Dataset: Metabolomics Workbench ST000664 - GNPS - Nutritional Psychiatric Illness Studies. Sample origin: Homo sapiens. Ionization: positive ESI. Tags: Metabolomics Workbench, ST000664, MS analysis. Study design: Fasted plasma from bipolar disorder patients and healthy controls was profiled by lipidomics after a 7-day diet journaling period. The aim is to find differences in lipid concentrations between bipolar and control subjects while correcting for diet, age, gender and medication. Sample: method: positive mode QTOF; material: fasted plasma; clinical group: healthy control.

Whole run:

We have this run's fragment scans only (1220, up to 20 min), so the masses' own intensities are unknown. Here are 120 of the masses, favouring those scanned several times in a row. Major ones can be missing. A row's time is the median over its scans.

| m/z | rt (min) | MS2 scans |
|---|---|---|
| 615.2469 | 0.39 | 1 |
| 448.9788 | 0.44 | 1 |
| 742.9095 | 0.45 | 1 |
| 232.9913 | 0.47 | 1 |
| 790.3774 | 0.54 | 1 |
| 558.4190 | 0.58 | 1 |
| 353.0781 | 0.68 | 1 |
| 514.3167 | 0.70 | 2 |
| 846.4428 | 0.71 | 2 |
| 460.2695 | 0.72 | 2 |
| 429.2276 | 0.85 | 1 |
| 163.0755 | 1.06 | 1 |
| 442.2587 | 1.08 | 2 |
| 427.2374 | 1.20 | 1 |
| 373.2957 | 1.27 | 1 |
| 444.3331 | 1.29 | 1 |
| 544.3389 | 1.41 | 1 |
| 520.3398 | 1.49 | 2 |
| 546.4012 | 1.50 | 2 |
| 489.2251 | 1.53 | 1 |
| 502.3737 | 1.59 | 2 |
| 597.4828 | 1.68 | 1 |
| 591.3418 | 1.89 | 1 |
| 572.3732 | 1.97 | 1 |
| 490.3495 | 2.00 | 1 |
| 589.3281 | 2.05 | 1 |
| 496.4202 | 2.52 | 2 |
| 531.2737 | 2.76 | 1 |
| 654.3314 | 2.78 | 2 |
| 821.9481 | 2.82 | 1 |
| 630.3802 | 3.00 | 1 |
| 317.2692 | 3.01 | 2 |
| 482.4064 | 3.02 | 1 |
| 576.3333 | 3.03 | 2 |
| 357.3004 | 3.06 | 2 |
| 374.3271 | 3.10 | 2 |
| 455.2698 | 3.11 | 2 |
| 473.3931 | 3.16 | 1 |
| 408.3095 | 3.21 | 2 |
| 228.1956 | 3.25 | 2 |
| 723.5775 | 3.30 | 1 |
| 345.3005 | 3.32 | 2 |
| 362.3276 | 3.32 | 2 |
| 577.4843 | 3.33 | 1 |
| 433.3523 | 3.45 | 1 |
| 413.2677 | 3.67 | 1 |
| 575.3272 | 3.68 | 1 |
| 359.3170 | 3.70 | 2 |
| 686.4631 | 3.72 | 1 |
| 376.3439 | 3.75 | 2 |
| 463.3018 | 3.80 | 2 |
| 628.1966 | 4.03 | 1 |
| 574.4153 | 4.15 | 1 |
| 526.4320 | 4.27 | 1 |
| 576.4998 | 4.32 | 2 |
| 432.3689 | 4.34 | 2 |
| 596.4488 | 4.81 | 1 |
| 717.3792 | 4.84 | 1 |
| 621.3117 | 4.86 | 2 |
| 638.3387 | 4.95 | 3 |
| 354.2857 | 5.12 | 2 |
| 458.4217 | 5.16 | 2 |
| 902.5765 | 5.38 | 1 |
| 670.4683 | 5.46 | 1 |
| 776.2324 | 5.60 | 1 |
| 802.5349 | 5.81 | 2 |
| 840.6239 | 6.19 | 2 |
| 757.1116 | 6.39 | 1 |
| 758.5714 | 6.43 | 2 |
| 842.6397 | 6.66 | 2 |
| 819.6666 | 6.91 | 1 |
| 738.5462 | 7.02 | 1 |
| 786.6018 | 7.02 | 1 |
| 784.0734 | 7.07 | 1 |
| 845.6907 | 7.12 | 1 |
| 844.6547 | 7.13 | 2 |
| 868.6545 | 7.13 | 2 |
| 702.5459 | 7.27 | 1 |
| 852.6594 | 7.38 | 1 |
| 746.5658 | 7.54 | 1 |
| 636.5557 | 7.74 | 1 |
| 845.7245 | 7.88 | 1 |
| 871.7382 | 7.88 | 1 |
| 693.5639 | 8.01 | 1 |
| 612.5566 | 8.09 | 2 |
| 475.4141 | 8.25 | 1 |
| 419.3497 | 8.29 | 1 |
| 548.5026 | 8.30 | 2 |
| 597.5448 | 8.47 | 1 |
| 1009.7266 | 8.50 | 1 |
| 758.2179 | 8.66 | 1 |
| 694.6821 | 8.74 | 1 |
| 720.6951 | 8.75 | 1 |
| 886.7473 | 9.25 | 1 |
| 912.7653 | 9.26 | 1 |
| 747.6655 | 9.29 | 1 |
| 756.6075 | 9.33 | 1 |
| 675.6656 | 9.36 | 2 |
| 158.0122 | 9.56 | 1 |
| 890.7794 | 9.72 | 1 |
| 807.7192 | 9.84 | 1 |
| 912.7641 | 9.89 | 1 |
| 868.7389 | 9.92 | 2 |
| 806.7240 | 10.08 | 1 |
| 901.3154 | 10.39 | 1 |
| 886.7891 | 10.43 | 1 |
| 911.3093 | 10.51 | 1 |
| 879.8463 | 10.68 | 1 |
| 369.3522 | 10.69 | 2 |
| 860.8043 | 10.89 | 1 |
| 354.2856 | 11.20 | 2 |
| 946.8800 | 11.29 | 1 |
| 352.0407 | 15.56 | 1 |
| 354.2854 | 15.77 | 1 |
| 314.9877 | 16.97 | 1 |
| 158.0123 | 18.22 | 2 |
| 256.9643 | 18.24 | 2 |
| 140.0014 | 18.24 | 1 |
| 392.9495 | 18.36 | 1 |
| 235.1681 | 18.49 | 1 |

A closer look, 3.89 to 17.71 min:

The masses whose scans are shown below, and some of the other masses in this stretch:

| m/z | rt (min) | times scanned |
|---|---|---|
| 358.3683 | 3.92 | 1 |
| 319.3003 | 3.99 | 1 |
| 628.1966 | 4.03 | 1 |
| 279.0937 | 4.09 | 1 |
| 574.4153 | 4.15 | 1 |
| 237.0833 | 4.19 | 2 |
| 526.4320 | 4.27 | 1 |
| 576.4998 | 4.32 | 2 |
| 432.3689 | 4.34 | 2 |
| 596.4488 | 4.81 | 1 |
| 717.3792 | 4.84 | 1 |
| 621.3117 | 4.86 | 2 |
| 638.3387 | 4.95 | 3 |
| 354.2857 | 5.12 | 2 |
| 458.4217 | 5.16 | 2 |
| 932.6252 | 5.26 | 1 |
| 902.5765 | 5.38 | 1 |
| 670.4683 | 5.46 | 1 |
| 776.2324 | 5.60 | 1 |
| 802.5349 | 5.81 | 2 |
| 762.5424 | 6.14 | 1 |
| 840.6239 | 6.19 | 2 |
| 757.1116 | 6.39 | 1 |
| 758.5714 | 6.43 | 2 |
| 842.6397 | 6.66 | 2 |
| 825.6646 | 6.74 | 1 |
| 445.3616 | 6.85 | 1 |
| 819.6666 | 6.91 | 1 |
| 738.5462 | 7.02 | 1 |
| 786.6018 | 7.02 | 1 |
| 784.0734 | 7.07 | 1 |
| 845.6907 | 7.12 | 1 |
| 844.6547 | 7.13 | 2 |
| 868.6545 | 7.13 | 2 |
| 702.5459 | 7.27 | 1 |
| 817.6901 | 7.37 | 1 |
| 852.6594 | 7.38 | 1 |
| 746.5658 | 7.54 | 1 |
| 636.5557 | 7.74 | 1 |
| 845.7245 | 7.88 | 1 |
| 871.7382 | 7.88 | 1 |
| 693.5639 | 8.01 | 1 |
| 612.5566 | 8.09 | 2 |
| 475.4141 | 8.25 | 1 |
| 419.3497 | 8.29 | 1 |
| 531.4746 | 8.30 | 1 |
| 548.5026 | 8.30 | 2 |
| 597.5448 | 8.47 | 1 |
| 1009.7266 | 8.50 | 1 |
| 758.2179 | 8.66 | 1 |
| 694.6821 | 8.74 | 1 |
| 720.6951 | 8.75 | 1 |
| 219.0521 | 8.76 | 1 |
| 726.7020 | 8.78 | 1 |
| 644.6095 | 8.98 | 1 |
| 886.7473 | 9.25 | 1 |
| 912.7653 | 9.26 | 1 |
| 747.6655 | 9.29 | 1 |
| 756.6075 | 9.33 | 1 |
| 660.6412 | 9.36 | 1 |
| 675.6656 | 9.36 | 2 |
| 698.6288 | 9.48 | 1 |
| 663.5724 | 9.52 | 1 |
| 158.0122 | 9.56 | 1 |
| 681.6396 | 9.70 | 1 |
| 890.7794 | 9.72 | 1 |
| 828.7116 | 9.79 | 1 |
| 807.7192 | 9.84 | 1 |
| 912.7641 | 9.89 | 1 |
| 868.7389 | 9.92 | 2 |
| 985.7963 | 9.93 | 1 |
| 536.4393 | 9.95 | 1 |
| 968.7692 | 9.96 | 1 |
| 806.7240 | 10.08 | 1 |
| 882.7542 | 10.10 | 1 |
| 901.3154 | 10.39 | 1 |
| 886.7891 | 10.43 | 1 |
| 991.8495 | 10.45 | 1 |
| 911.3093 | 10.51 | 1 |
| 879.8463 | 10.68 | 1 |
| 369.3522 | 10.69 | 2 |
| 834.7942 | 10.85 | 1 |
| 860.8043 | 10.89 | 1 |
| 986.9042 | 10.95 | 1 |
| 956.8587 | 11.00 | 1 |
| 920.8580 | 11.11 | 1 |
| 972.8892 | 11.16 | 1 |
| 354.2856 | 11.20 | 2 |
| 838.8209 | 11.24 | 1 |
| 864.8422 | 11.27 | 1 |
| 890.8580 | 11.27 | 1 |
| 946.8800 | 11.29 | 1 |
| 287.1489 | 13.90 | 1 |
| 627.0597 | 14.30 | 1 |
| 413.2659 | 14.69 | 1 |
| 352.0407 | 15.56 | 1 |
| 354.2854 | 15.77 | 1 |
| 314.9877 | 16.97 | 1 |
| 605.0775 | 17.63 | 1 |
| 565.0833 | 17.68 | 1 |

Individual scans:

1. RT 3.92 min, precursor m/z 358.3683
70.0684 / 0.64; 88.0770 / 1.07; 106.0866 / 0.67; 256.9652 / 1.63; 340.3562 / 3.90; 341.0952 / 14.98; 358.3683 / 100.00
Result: Best ion formula, uncertain: C22H48NO2+. A better scan would help confirm this.

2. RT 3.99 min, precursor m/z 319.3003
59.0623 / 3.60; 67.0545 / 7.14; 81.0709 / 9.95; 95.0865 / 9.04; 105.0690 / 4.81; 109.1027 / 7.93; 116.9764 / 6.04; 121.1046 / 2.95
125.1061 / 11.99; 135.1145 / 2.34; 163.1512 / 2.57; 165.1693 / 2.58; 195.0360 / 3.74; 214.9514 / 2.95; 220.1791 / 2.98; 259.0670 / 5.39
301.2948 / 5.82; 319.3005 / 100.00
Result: Best ion formula, uncertain: C22H39O+.

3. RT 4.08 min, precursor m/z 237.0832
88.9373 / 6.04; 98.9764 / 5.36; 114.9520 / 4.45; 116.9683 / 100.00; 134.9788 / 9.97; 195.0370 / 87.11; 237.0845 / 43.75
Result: Likely inorganic or metal-containing ion.

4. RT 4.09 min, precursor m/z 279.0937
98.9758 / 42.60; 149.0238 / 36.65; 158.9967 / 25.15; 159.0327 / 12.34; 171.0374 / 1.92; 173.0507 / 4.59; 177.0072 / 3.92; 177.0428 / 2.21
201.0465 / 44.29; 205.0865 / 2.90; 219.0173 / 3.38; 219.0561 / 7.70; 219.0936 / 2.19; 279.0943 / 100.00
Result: Triphenylphosphine oxide, O=P(c1ccccc1)(c1ccccc1)c1ccccc1 or a close isomer (C18H15OP, [M+H]+).

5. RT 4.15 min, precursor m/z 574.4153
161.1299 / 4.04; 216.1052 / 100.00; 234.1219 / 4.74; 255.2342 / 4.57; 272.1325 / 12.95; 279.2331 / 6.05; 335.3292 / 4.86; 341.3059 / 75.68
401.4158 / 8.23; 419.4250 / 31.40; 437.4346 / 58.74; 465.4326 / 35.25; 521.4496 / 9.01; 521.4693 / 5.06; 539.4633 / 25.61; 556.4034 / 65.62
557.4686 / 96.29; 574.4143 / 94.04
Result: Best ion formula, uncertain: C31H60NO6S+.
Peak formulas, by exact mass: 216.1052: C10H18NO2S+; 255.2342: C16H31O2+; 272.1325: C13H22NO3S+; 279.2331: C18H31O2+; 335.3292: C23H43O+; 341.3059: C21H41O3+; 401.4158: C29H53+; 419.4250: C29H55O+; 437.4346: C29H57O2+; 465.4326: C30H57O3+; 556.4034: C31H58NO5S+; 574.4143: precursor

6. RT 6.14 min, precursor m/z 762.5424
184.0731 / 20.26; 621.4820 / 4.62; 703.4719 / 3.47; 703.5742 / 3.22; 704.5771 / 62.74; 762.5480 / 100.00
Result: Best ion formula, uncertain: C42H78NNaO7P+. Another ion of the same compound would help confirm this.

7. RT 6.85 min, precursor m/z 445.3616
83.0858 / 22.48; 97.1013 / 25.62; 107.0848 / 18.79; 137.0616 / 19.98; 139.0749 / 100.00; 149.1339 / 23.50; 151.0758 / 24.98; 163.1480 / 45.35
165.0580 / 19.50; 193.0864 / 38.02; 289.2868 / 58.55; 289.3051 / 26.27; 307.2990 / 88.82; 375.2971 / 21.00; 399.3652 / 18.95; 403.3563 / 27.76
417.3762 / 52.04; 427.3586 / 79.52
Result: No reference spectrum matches. Formula: undetermined. Small ions: 149.1339 C11H17+, 97.1013 C7H13+, 83.0858 C6H11+.

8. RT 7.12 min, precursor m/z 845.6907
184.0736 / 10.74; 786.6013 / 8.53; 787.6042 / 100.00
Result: Best ion formula, uncertain: C48H95NO8P+. The selected precursor is its M+1 isotope peak.

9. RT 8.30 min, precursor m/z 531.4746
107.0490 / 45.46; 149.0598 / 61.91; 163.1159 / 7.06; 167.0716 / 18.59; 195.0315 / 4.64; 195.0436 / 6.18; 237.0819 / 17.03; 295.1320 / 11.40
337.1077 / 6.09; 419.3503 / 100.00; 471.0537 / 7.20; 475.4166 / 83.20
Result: [M+H]+ of C35H62O3; probably Irganox 1076, CCCCCCCCCCCCCCCCCCOC(=O)CCc1cc(C(C)(C)C)c(O)c(C(C)(C)C)c1 or a near isomer.
Peak formulas, by exact mass: 107.0490: C7H7O+; 149.0598: C9H9O2+; 167.0716: C9H11O3+; 419.3503: C27H47O3+; 475.4166: C31H55O3+

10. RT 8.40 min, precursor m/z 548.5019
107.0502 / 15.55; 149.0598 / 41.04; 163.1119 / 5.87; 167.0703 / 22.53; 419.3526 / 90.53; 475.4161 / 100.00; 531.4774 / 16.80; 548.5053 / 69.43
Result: Comes out with scan 9, and together they fit one molecule, C35H62O3, as [M+H]+ there and [M+NH4]+ here. [M+NH4]+ of C35H62O3; probably Irganox 1076, CCCCCCCCCCCCCCCCCCOC(=O)CCc1cc(C(C)(C)C)c(O)c(C(C)(C)C)c1 or a near isomer. Class: Fatty Acyls.
Peak formulas, by exact mass: 107.0502: C7H7O+; 149.0598: C9H9O2+; 163.1119: C11H15O+; 167.0703: C9H11O3+; 419.3526: C27H47O3+; 475.4161: C31H55O3+; 531.4774: C35H63O3+; 548.5053: precursor

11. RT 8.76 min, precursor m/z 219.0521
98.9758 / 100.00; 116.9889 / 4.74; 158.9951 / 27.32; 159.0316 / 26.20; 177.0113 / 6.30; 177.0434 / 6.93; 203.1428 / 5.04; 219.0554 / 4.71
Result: Likely metal adduct ion.

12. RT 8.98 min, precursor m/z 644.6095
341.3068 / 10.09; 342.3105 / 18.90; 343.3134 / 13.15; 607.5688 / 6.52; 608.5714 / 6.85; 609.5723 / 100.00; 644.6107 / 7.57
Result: Best ion formula, uncertain: C39H80NO5+. The selected precursor is its M+2 isotope peak.

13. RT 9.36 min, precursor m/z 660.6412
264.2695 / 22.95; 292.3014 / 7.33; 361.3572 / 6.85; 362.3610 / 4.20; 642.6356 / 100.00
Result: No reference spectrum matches. Candidate ion formulas, none certain: C42H82N3O2+ 0.21.

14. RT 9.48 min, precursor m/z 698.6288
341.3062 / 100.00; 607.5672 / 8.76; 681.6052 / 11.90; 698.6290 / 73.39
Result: Composition C42H84NO6+; not identified further. Class: Glycerolipids.
Peak formulas, by exact mass: 341.3062: C21H41O3+; 607.5672: C39H75O4+; 681.6052: C42H81O6+; 698.6290: precursor

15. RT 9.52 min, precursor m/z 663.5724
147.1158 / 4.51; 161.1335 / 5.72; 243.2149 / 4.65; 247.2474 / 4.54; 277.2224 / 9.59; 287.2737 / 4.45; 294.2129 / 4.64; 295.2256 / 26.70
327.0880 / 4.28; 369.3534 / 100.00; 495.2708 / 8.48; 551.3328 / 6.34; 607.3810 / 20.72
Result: Composition C45H75O3+; not identified further. Another ion of the same compound would help confirm this.
Peak formulas, by exact mass: 161.1335: C12H17+; 287.2737: C21H35+; 295.2256: C18H31O3+; 369.3534: C27H45+

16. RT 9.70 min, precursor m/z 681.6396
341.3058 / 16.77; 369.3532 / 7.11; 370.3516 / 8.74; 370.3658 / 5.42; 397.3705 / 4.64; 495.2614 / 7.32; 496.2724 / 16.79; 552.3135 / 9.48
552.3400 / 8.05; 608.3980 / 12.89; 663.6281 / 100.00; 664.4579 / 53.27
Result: Best ion formula, uncertain: C43H85O5+.
Peak formulas, by exact mass: 341.3058: C21H41O3+; 369.3532: C27H45+; 397.3705: C25H49O3+; 663.6281: C43H83O4+

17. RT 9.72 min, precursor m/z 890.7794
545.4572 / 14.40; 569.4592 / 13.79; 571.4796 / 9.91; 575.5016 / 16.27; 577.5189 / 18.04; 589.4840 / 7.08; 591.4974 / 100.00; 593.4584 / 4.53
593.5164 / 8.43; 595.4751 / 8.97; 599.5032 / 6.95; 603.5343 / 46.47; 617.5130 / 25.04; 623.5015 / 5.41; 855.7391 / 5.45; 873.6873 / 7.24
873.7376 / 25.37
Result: Composition C55H104NO7+; not identified further. Class: Glycerolipids.
Peak formulas, by exact mass: 545.4572: C35H61O4+; 575.5016: C37H67O4+; 577.5189: C37H69O4+; 589.4840: C37H65O5+; 591.4974: C37H67O5+; 593.5164: C37H69O5+; 603.5343: C39H71O4+; 617.5130: C39H69O5+

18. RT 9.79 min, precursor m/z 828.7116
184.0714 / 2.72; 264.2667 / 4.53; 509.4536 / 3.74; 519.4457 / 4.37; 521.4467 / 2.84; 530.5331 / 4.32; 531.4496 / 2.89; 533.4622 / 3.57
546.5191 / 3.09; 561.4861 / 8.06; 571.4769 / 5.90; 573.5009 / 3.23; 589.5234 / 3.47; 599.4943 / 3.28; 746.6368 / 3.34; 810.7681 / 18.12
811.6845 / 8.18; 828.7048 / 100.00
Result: Best ion formula, uncertain: C52H94NO6+. Class: Glycerolipids.
Peak formulas, by exact mass: 519.4457: C33H59O4+; 521.4467: C32H59NO4+•; 530.5331: C36H68NO+; 546.5191: C40H66+•; 561.4861: C36H65O4+; 571.4769: C37H63O4+; 589.5234: C38H69O4+; 599.4943: C38H65NO4+•; 746.6368: C46H84NO6+; 811.6845: C52H91O6+; 828.7048: precursor

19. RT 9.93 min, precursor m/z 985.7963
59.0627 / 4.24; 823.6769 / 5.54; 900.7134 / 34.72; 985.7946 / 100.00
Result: Composition C63H105N2O6+; not identified further. Another ion of the same compound would help confirm this.
Peak formulas, by exact mass: 900.7134: C58H94NO6+; 985.7946: precursor

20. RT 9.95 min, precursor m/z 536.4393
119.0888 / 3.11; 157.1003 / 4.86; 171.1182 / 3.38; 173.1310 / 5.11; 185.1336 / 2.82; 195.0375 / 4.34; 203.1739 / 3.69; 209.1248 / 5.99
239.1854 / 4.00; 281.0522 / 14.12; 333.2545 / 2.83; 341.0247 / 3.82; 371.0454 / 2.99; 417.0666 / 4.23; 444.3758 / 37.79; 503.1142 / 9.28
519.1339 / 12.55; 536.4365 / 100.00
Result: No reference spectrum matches. Formula: undetermined. Small ions: 171.1182 C13H15+.

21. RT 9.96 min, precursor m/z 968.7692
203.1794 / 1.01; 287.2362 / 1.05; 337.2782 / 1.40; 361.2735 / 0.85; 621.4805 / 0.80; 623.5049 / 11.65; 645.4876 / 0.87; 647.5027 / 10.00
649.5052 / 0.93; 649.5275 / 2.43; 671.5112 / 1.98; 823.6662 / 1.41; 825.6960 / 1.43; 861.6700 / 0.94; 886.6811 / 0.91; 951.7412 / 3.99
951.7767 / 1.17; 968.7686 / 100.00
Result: Composition C63H102NO6+; not identified further. Class: Glycerolipids.
Peak formulas, by exact mass: 203.1794: C15H23+; 287.2362: C20H31O+; 337.2782: C24H35N+•; 361.2735: C23H37O3+; 623.5049: C41H67O4+; 645.4876: C43H65O4+; 647.5027: C43H67O4+; 671.5112: C41H69NO6+•; 823.6662: C56H87O4+; 951.7412: C63H99O6+; 951.7767: C63H101NO5+•; 968.7686: precursor

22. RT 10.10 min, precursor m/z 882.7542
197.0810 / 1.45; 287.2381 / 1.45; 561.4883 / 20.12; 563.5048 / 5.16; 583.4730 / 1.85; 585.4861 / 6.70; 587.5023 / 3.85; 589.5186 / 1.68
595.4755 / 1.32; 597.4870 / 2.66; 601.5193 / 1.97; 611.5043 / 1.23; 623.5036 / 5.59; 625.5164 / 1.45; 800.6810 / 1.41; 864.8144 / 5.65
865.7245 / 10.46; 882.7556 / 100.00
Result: Lipid: TG 53:6 (C56H96O6, [M+NH4]+).
Peak formulas, by exact mass: 197.0810: C10H13O4+; 287.2381: C20H31O+; 561.4883: C36H65O4+; 563.5048: C36H67O4+; 583.4730: C38H63O4+; 585.4861: C38H65O4+; 587.5023: C38H67O4+; 589.5186: C38H69O4+; 595.4755: C39H63O4+; 597.4870: C39H65O4+; 601.5193: C39H69O4+; 611.5043: C40H67O4+; 623.5036: C41H67O4+; 625.5164: C41H69O4+; 800.6810: C50H90NO6+; 865.7245: C56H97O6+; 882.7556: precursor

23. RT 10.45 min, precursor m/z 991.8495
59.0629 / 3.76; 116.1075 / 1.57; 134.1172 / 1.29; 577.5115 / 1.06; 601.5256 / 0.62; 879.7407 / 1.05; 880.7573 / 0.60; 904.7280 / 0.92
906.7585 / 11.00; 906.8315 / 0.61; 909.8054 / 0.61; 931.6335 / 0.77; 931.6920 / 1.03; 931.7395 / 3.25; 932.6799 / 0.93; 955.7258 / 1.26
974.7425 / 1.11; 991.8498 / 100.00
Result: Best ion formula, uncertain: C63H111N2O6+. Another ion of the same compound would help confirm this.
Peak formulas, by exact mass: 116.1075: C6H14NO+; 134.1172: C6H16NO2+; 577.5115: C39H65N2O+; 879.7407: C57H99O6+; 880.7573: C60H98NO3+; 906.7585: C58H100NO6+; 906.8315: C60H108NO4+; 991.8498: precursor

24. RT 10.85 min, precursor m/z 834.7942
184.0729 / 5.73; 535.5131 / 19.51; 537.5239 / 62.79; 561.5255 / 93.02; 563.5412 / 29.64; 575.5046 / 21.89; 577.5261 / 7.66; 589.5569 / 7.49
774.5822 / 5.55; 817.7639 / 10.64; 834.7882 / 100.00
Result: Ion C53H104NO5+, likely [M+NH4]+ of C53H100O5; structure open.
Peak formulas, by exact mass: 535.5131: C35H67O3+; 537.5239: C35H69O3+; 561.5255: C37H69O3+; 563.5412: C37H71O3+; 589.5569: C39H73O3+; 817.7639: C53H101O5+; 834.7882: precursor

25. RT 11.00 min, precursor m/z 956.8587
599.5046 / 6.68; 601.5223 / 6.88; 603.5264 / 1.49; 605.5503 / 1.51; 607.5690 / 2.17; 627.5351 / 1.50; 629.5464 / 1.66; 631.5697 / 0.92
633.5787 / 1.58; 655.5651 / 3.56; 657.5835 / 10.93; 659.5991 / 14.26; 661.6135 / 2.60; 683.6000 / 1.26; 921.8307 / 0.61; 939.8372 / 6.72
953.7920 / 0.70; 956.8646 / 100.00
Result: Ion C61H114NO6+, likely [M+NH4]+ of C61H110O6; structure open. Class: Glycerolipids.
Peak formulas, by exact mass: 599.5046: C39H67O4+; 601.5223: C39H69O4+; 605.5503: C39H73O4+; 607.5690: C39H75O4+; 627.5351: C41H71O4+; 631.5697: C41H75O4+; 633.5787: C41H77O4+; 655.5651: C43H75O4+; 657.5835: C43H77O4+; 659.5991: C43H79O4+; 661.6135: C43H81O4+; 683.6000: C45H79O4+; 921.8307: C61H109O5+; 939.8372: C61H111O6+; 956.8646: precursor

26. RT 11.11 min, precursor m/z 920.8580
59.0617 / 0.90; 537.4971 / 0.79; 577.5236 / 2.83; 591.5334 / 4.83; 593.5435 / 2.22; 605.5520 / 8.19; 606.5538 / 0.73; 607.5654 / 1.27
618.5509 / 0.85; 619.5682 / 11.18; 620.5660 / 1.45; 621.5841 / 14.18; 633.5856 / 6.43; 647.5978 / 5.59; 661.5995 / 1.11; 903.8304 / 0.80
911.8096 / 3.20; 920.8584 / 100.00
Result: Ion C58H114NO6+, likely [M+NH4]+ of C58H110O6; structure open. Class: Glycerolipids.
Peak formulas, by exact mass: 577.5236: C37H69O4+; 591.5334: C38H71O4+; 605.5520: C39H73O4+; 607.5654: C39H75O4+; 619.5682: C40H75O4+; 620.5660: C39H74NO4+; 621.5841: C40H77O4+; 633.5856: C41H77O4+; 647.5978: C42H79O4+; 920.8584: precursor

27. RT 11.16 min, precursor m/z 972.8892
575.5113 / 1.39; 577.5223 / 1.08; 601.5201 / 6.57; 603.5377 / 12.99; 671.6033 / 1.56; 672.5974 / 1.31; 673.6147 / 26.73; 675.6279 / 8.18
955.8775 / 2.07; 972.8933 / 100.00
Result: Ion C62H118NO6+, likely [M+NH4]+ of C62H114O6; structure open. Class: Glycerolipids.
Peak formulas, by exact mass: 577.5223: C37H69O4+; 601.5201: C39H69O4+; 603.5377: C39H71O4+; 671.6033: C44H79O4+; 672.5974: C43H78NO4+; 673.6147: C44H81O4+; 675.6279: C44H83O4+; 955.8775: C62H115O6+; 972.8933: precursor

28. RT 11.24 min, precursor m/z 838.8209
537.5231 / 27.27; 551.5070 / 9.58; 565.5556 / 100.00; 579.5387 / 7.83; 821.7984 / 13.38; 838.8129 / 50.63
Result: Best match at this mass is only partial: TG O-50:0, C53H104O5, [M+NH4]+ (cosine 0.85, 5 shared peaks). Formula: undetermined. Neutral losses: NH3 to 821.7984.

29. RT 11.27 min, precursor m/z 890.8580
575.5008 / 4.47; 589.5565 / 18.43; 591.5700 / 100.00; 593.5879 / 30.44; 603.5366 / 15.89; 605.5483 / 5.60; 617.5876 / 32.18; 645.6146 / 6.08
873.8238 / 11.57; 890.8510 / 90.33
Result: Best ion formula, uncertain: C57H112NO5+.
Peak formulas, by exact mass: 589.5565: C39H73O3+; 591.5700: C39H75O3+; 593.5879: C39H77O3+; 605.5483: C39H73O4+; 617.5876: C41H77O3+; 873.8238: C57H109O5+; 890.8510: precursor

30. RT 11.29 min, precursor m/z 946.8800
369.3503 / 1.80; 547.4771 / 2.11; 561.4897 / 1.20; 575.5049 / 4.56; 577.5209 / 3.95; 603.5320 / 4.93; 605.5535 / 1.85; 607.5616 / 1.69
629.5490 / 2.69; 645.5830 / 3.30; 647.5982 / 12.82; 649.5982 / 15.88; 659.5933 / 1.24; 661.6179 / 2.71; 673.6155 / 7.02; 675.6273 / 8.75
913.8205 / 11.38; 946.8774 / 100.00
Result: Composition C60H116NO6+; not identified further. Class: Glycerolipids. A better scan would help confirm this.
Peak formulas, by exact mass: 369.3503: C27H45+; 547.4771: C35H63O4+; 561.4897: C36H65O4+; 575.5049: C37H67O4+; 577.5209: C37H69O4+; 603.5320: C39H71O4+; 605.5535: C39H73O4+; 645.5830: C42H77O4+; 647.5982: C42H79O4+; 661.6179: C43H81O4+; 673.6155: C44H81O4+; 675.6273: C44H83O4+; 946.8774: precursor

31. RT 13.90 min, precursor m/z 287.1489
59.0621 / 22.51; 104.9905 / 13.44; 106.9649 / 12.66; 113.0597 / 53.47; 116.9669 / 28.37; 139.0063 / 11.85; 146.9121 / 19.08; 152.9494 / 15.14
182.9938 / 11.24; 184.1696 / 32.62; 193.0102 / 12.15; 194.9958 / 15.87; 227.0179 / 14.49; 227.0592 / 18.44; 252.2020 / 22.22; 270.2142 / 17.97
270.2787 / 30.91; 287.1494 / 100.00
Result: Best ion formula, uncertain: C14H23O6+.

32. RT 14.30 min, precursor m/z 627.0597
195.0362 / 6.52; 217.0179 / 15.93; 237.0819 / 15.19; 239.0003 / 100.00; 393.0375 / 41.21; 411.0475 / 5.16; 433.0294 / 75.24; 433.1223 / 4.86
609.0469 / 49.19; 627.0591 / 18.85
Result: Level 4: C18H21F3N2O17S | [M+H]+.
Peak formulas, by exact mass: 237.0819: C15H10FN2+; 609.0469: C18H20F3N2O16S+; 627.0591: precursor

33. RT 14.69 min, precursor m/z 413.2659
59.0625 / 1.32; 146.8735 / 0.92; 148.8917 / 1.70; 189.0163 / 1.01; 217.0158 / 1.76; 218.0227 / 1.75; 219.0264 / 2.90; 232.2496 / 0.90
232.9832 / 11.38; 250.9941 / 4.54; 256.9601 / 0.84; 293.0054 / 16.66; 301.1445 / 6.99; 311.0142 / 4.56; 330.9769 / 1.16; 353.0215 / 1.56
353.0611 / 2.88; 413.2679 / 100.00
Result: Best ion formula, uncertain: C24H38NaO4+.

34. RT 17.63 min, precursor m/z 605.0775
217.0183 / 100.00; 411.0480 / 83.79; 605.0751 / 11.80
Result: C26H21O17+ fits the precursor's mass; [M+H]+ of C26H20O17. Structure not assigned.

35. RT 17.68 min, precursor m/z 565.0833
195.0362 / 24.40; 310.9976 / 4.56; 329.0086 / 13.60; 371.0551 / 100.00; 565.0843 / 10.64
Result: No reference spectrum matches. Candidate ion formulas, none certain: C27H22N2O8PS+ 0.11.

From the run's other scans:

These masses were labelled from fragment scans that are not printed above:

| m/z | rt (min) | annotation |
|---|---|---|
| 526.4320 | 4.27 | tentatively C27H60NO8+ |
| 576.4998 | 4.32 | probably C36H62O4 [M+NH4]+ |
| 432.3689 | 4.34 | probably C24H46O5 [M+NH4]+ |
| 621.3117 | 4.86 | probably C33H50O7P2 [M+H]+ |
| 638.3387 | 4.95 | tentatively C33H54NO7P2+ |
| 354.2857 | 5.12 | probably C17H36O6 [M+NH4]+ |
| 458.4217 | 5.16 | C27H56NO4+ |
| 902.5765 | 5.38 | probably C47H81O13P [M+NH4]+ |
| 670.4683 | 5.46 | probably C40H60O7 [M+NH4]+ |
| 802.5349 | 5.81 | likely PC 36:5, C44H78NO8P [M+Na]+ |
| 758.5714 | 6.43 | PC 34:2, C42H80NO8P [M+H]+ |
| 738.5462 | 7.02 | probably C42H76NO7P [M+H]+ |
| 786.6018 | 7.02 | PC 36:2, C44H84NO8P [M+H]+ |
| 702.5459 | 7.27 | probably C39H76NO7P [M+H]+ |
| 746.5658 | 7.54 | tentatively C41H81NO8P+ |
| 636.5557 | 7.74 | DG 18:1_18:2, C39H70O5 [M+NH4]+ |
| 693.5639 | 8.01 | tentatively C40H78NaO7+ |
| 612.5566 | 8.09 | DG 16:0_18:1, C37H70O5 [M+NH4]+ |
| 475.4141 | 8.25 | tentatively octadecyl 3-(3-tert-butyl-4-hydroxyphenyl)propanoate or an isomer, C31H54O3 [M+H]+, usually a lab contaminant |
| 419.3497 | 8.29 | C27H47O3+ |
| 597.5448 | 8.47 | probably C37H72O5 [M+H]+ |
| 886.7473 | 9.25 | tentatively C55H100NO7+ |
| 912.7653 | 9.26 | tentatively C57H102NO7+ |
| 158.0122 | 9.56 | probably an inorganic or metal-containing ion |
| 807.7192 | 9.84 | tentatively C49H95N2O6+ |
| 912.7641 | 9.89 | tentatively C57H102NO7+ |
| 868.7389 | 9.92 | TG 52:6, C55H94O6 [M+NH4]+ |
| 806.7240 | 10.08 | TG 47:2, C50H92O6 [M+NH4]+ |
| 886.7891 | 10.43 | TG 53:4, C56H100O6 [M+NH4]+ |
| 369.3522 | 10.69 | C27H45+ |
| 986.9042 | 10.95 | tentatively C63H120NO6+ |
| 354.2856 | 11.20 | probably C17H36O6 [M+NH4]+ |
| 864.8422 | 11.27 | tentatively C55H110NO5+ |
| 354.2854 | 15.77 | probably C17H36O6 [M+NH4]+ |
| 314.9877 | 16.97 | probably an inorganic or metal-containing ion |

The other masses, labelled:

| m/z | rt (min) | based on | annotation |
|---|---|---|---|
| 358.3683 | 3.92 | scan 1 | tentatively C22H48NO2+ |
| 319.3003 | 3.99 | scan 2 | tentatively C22H39O+ |
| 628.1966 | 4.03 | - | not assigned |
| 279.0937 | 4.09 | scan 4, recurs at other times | likely Triphenylphosphine oxide or an isomer, C18H15OP [M+H]+, usually a lab contaminant (perhaps background, or a peak's tail) |
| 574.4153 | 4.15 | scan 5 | tentatively C31H60NO6S+ |
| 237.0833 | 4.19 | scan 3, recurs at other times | probably an inorganic or metal-containing ion (perhaps background, or a peak's tail) |
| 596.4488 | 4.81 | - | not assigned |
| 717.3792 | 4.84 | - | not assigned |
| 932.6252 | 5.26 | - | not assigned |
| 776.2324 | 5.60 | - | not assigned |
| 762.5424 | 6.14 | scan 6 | tentatively C42H78NNaO7P+ |
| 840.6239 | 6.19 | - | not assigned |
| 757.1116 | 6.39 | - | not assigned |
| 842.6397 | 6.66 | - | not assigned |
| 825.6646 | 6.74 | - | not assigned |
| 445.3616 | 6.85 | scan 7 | not assigned |
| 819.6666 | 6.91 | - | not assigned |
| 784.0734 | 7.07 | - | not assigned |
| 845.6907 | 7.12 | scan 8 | perhaps an isotope peak of C48H95NO8P+ |
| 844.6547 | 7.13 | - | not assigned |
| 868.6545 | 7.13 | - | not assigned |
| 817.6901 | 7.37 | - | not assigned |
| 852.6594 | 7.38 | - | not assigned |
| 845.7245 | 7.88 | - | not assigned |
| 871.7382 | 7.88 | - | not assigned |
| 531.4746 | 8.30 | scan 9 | likely Irganox 1076 or an isomer, C35H62O3 [M+H]+, usually a lab contaminant |
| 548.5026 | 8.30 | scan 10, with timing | probably [M+NH4]+ of the molecule that gives 531.4746 (likely Irganox 1076 or an isomer), usually a lab contaminant |
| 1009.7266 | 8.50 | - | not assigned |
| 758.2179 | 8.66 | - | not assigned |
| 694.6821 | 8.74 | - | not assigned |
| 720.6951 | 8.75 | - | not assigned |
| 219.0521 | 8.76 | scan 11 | probably a metal adduct ion |
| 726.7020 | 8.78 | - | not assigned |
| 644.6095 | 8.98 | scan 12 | perhaps an isotope peak of C39H80NO5+ |
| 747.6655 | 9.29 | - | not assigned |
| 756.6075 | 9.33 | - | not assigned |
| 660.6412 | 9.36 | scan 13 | not assigned |
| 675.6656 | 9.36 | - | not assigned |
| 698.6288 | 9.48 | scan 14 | C42H84NO6+ |
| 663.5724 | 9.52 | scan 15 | probably C45H75O3+ |
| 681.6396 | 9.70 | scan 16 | tentatively C43H85O5+ |
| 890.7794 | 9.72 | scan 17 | C55H104NO7+ |
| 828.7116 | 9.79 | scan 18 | tentatively C52H94NO6+ |
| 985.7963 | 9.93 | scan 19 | probably C63H105N2O6+ |
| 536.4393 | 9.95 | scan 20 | not assigned |
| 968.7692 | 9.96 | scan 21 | C63H102NO6+ |
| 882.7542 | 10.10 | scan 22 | TG 53:6, C56H96O6 [M+NH4]+ |
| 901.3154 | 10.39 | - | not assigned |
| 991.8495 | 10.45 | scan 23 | tentatively C63H111N2O6+ |
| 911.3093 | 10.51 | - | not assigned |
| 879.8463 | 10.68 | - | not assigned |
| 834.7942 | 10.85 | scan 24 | probably C53H100O5 [M+NH4]+ |
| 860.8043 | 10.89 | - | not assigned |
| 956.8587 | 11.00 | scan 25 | probably C61H110O6 [M+NH4]+ |
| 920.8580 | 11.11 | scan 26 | probably C58H110O6 [M+NH4]+ |
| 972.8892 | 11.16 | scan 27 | probably C62H114O6 [M+NH4]+ |
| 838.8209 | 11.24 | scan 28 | not assigned |
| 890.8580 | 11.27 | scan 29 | tentatively C57H112NO5+ |
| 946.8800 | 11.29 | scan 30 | probably C60H116NO6+ |
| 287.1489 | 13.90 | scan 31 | tentatively C14H23O6+ |
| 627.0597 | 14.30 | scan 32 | probably C18H21F3N2O17S [M+H]+ |
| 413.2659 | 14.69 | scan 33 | tentatively C24H38NaO4+ |
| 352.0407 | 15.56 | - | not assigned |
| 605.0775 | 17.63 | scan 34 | probably C26H20O17 [M+H]+ |
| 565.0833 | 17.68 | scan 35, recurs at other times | not assigned (perhaps background, or a peak's tail) |

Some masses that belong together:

- At 8.30 min, 2 masses probably come from one molecule, likely Irganox 1076 or an isomer (C35H62O3), usually a lab contaminant: 531.4746 [M+H]+ and 548.5026 [M+NH4]+.